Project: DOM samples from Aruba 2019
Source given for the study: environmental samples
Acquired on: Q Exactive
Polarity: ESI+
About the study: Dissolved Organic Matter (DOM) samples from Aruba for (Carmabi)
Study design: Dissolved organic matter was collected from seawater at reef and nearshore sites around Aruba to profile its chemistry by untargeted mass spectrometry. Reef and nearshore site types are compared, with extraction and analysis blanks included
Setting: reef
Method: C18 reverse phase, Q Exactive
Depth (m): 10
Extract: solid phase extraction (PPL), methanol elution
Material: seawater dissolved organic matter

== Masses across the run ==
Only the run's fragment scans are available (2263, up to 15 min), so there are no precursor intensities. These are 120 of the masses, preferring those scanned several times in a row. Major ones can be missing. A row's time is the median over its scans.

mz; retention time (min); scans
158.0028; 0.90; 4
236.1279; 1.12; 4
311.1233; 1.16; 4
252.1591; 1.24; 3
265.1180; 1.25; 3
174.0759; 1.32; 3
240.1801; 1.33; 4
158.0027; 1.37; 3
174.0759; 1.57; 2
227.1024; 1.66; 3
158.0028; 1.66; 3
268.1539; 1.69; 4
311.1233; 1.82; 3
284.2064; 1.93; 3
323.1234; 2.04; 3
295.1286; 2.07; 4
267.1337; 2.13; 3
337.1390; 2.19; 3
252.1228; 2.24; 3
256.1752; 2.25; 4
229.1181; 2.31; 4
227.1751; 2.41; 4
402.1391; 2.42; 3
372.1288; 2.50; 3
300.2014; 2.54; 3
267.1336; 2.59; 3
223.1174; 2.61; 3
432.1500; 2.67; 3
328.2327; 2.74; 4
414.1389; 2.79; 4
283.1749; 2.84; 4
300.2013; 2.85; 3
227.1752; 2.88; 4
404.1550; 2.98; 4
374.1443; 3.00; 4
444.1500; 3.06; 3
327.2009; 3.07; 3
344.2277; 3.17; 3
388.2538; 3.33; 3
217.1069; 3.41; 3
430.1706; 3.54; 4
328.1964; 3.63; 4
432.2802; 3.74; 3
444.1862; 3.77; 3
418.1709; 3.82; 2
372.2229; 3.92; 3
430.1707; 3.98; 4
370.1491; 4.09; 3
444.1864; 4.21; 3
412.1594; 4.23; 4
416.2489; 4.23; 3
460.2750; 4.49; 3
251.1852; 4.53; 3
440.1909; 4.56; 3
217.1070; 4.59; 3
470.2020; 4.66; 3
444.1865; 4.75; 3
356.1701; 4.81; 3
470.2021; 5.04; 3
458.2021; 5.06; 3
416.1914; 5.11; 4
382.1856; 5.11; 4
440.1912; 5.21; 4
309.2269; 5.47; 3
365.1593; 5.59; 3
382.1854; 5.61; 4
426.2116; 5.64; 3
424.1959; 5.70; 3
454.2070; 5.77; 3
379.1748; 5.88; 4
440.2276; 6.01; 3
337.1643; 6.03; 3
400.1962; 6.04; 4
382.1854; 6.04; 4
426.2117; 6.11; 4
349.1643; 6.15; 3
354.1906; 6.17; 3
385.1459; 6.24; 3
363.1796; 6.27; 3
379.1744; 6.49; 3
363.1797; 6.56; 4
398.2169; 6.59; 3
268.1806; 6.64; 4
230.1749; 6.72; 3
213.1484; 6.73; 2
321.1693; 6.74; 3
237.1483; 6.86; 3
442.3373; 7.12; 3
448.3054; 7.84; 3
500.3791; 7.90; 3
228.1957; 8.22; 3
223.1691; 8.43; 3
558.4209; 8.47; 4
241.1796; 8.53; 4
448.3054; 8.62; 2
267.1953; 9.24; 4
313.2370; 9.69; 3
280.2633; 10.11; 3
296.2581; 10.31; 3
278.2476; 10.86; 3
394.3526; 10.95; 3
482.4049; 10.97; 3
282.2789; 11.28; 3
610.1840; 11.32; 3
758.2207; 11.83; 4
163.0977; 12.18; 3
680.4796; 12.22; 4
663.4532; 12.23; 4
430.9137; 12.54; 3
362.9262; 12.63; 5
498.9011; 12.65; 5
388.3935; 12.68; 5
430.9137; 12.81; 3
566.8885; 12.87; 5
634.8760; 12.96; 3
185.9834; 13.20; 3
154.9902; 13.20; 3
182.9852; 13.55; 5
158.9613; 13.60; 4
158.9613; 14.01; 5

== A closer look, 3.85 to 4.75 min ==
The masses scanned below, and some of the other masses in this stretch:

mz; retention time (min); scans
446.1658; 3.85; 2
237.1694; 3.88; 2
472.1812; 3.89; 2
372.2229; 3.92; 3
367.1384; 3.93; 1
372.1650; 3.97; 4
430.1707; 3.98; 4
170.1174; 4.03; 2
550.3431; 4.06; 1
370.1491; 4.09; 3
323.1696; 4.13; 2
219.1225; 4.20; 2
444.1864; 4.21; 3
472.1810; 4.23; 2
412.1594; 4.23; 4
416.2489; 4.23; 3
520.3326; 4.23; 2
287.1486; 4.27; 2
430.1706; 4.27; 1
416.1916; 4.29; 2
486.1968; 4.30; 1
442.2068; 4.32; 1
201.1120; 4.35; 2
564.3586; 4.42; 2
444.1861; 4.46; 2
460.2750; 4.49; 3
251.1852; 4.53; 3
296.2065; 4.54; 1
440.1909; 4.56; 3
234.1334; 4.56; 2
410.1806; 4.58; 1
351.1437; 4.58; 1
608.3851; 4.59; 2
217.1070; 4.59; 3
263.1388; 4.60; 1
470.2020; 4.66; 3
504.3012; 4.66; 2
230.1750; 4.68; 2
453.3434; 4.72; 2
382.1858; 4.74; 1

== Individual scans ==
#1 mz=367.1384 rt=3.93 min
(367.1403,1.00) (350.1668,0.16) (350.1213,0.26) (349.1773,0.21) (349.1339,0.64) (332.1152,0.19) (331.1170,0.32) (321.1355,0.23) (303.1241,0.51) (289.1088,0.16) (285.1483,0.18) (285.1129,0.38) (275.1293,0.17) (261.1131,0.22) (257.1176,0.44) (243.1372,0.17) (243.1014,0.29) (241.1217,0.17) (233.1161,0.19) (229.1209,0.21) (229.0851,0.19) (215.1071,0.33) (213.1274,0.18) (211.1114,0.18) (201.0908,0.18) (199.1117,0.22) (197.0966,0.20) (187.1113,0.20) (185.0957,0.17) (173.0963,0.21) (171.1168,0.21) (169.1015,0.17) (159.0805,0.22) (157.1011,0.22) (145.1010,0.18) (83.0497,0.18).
Mass differences fit 2 H2O to 331.1170, CH2O2 + H2O to 303.1241. Assigned product ions: 285.1129 C17H17O4+, 257.1176 C16H17O3+. Ion C18H23O8+, likely [M+H]+ of C18H22O8; structure open.

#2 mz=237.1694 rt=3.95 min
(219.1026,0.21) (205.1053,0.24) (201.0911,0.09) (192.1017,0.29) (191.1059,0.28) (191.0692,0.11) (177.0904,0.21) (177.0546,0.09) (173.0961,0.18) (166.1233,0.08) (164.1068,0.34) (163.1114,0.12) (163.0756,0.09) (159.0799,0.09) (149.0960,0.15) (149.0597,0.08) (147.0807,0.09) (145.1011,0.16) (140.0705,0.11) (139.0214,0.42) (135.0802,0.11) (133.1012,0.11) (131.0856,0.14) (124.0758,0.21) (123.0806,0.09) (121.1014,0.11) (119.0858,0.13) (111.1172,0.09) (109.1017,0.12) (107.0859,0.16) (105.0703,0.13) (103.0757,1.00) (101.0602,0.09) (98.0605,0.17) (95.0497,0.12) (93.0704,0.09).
Ion C11H25O5+, likely [M+H]+ of C11H24O5; structure open.

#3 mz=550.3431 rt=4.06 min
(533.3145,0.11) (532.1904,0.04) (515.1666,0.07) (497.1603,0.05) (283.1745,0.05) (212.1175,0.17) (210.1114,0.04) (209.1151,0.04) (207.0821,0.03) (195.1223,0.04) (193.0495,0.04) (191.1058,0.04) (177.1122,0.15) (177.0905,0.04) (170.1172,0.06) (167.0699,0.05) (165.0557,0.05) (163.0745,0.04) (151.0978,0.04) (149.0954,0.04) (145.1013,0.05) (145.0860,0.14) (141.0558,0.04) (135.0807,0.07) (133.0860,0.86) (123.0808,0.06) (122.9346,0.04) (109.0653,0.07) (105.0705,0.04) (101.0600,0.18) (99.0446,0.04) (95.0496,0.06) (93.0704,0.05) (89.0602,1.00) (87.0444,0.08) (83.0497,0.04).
Assigned product ions: 177.1122 C8H17O4+, 145.0860 C7H13O3+, 133.0860 C6H13O3+, 101.0600 C5H9O2+, 89.0602 C4H9O2+, 87.0444 C4H7O2+. [M+NH4]+ of C23H48O13; a weak lead is OCCOCCOCCOCC(COCCOCCO)(COCCOCCO)COCCOCCO or something close to it.

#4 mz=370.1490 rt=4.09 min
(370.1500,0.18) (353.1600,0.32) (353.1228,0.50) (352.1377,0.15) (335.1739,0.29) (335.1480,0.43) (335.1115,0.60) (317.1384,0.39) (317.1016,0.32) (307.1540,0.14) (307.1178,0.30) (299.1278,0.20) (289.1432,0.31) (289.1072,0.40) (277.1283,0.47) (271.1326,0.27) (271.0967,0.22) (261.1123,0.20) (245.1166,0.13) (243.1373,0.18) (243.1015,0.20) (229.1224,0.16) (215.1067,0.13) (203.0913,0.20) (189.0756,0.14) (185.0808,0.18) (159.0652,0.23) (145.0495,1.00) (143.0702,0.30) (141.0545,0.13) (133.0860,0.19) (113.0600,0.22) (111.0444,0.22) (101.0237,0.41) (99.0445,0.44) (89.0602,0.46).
Mass differences fit NH3 to 353.1228, H2O + NH3 to 335.1115. Ion C17H24NO8+, likely [M+NH4]+ of C17H20O8; structure open.

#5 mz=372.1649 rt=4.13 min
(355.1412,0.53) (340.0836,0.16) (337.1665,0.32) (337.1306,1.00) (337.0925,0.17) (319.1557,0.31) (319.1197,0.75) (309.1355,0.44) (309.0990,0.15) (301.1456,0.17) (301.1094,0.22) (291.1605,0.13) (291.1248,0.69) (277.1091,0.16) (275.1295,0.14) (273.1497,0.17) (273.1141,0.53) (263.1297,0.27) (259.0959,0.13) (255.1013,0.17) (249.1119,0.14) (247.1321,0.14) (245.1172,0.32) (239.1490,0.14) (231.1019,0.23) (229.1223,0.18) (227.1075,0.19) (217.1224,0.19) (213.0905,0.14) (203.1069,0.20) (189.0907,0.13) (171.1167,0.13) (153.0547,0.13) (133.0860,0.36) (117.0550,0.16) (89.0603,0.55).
Ion formula C17H26NO8+; adduct and structure open. A better scan would help confirm this.

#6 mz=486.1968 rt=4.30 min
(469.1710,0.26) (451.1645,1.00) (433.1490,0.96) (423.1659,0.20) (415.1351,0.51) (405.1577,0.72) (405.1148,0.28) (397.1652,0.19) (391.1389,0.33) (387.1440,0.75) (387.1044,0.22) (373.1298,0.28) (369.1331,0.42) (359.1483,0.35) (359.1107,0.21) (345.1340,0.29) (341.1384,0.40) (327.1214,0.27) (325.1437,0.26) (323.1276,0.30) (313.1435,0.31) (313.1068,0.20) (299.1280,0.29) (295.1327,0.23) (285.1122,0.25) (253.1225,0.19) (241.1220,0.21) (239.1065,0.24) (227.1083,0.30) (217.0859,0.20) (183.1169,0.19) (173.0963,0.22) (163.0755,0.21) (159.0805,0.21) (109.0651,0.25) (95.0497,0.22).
Mass differences fit NH3 to 469.1710. Assigned product ions: 433.1490 C22H25O9+, 387.1440 C21H23O7+, 369.1331 C21H21O6+, 341.1384 C20H21O5+. Ion C22H32NO11+, likely [M+NH4]+ of C22H28O11; structure open.

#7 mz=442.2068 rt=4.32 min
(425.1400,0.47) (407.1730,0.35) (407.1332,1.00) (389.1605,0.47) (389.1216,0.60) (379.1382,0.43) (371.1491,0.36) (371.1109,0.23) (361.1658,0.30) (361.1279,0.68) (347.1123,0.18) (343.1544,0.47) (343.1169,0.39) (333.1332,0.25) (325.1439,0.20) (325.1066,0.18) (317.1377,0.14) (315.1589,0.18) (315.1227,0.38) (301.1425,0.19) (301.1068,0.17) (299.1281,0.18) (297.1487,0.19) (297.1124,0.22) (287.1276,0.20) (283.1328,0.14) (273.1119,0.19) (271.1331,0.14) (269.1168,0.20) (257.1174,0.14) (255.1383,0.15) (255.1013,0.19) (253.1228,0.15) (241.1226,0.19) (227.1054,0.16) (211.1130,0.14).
Ion C21H32NO9+, likely [M+NH4]+ of C21H28O9; structure open.

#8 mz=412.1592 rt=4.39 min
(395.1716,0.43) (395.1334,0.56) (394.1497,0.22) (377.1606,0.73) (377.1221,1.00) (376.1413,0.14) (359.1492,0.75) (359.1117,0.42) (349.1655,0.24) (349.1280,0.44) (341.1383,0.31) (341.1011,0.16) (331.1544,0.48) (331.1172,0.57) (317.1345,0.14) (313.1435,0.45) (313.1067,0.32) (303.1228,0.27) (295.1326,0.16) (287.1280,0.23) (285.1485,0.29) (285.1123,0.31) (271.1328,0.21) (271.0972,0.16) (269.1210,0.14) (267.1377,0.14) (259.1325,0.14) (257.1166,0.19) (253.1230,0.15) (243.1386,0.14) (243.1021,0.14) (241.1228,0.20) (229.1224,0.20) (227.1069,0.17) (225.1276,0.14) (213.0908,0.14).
Mass differences fit NH3 to 395.1334, H2O to 394.1497, H2O + NH3 to 377.1221. Ion formula C19H26NO9+; adduct and structure open.

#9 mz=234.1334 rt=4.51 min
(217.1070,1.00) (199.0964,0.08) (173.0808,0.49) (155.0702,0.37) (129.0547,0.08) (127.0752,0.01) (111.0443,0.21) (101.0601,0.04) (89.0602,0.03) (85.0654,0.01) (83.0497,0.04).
Ion formula C10H20NO5+; adduct and structure open.

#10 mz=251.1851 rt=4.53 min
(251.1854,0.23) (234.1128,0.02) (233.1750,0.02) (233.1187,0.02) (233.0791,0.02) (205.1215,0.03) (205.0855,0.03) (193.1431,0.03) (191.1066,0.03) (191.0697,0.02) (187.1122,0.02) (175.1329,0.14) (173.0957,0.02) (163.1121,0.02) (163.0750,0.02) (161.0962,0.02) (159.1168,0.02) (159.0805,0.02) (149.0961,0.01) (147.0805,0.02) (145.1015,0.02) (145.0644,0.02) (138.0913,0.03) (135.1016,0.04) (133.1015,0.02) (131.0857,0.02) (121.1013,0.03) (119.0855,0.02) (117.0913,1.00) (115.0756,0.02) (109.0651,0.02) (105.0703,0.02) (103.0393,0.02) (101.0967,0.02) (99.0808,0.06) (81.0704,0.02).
Peaks explained: 175.1329 C9H19O3+, 117.0913 C6H13O2+, 99.0808 C6H11O+. Ion C12H27O5+, likely [M+H]+ of C12H26O5; structure open.

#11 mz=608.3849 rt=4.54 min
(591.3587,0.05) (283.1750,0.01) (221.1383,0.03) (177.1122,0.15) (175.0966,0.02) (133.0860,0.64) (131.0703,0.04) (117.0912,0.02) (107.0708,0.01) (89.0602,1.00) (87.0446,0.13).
[M+NH4]+ of C26H54O14. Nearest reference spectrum HO-PEG13-OH, OCCOCCOCCOCCOCCOCCOCCOCCOCCOCCOCCOCCOCCO; the fit is partial, so an isomer is as likely.

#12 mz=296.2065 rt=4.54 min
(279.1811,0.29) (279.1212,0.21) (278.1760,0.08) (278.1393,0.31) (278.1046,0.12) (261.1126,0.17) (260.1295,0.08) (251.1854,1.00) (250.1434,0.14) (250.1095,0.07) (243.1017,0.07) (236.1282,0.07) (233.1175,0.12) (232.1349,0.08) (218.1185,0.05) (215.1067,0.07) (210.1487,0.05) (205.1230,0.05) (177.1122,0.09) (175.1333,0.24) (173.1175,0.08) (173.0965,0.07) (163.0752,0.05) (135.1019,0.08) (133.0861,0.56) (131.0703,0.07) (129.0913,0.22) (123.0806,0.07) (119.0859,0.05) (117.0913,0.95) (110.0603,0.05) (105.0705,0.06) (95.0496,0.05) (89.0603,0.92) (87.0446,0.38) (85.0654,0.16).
Ion C13H30NO6+, likely [M+NH4]+ of C13H26O6; structure open.

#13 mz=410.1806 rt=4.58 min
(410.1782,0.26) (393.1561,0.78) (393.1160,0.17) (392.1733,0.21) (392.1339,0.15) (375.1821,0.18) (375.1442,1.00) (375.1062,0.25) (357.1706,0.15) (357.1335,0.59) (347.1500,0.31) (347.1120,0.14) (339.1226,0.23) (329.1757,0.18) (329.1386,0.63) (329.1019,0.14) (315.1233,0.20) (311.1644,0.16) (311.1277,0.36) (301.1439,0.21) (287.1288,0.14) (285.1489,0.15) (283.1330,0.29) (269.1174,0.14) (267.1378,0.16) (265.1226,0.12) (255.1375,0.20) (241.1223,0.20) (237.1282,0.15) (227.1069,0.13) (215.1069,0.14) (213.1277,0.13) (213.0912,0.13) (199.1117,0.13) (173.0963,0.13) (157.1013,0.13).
Ion C20H28NO8+, likely [M+NH4]+ of C20H24O8; structure open.

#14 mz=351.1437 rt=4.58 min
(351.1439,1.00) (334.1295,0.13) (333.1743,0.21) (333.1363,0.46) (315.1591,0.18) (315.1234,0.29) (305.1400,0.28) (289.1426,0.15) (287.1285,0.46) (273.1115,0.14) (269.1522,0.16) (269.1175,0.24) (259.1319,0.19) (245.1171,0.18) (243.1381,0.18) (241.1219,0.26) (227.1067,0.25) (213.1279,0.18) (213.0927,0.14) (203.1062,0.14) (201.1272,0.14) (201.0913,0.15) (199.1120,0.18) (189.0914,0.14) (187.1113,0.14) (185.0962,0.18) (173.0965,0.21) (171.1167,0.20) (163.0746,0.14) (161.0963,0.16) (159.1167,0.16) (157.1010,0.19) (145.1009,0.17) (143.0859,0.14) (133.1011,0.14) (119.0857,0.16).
Mass differences fit 2 H2O to 315.1234, CH2O2 to 305.1400, CH2O2 + H2O to 287.1285, C6H10O5 to 189.0914. Fragment formulas: 315.1234 C18H19O5+, 287.1285 C17H19O4+, 241.1219 C16H17O2+. Ion C18H23O7+, likely [M+H]+ of C18H22O7; structure open.

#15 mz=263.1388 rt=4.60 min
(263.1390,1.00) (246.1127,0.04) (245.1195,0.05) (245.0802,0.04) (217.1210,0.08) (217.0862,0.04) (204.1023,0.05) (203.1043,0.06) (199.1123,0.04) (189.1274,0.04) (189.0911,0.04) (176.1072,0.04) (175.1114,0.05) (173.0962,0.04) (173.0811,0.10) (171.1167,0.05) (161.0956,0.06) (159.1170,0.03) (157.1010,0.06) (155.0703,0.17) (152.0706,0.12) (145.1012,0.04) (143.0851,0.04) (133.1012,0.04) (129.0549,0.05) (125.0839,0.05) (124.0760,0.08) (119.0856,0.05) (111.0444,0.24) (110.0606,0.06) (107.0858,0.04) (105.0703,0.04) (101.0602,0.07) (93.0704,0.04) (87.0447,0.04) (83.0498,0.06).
Mass differences fit NH3 to 246.1127. Ion C14H19N2O3+, likely [M+H]+ of C14H18N2O3; structure open.
Possible structures for C14H18N2O3 [M+H]+ (probability):
- Reposal, CCC1(C2=CC3CCC(C2)C3)C(=O)NC(=O)NC1=O 0.24
- Methohexital, C=CCC1(C(C)C#CCC)C(=O)NC(=O)N(C)C1=O 0.11
- other 0.65

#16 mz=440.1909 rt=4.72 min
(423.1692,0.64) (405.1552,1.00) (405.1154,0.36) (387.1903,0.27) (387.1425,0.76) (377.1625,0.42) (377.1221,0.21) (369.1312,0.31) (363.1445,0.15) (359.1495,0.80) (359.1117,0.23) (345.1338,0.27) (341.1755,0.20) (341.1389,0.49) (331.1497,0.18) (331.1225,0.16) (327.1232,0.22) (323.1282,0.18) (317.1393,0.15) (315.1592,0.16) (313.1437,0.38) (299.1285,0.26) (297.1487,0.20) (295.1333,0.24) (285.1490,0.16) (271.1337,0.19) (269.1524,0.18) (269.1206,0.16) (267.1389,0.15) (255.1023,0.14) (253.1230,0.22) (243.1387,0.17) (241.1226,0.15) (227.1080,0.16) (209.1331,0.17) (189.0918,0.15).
Ion formula C21H30NO9+; adduct and structure open.

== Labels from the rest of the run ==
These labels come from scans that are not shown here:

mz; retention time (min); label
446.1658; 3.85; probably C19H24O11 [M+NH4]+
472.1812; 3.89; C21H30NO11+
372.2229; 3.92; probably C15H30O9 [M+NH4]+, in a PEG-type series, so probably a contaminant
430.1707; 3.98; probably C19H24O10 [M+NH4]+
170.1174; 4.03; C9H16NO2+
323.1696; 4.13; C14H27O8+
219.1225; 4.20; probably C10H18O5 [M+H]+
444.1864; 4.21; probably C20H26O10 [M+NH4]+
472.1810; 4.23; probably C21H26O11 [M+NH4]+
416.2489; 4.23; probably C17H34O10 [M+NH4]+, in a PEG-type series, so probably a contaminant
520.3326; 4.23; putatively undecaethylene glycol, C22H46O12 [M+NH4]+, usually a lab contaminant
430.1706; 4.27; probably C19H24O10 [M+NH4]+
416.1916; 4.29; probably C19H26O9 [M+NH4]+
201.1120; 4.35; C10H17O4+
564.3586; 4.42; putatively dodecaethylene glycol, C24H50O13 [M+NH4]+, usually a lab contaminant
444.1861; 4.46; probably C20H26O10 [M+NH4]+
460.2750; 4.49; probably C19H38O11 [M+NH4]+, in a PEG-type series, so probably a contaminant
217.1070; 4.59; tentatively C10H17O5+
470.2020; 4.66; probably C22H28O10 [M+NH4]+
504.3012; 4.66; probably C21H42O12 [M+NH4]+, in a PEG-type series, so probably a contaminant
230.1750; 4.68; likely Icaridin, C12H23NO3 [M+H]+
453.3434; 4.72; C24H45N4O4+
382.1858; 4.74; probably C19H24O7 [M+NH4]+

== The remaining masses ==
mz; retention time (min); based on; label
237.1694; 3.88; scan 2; probably C11H24O5 [M+H]+
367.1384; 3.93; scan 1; probably C18H22O8 [M+H]+
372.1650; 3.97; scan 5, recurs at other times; probably C17H26NO8+ (perhaps background, or a peak's tail)
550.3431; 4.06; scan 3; tentatively OCCOCCOCCOCC(COCCOCCO)(COCCOCCO)COCCOCCO or an isomer, C23H48O13 [M+NH4]+, usually a lab contaminant
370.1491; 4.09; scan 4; probably C17H20O8 [M+NH4]+
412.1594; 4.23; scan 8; C19H26NO9+
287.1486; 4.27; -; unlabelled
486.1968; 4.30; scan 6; probably C22H28O11 [M+NH4]+
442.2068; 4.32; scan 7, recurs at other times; probably C21H28O9 [M+NH4]+ (perhaps background, or a peak's tail)
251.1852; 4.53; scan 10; probably C12H26O5 [M+H]+
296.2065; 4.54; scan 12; probably C13H26O6 [M+NH4]+
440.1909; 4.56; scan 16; C21H30NO9+
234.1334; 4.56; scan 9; C10H20NO5+
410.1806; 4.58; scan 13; probably C20H24O8 [M+NH4]+
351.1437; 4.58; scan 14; probably C18H22O7 [M+H]+
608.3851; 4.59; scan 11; tentatively HO-PEG13-OH or an isomer, C26H54O14 [M+NH4]+, usually a lab contaminant
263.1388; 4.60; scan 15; probably C14H18N2O3 [M+H]+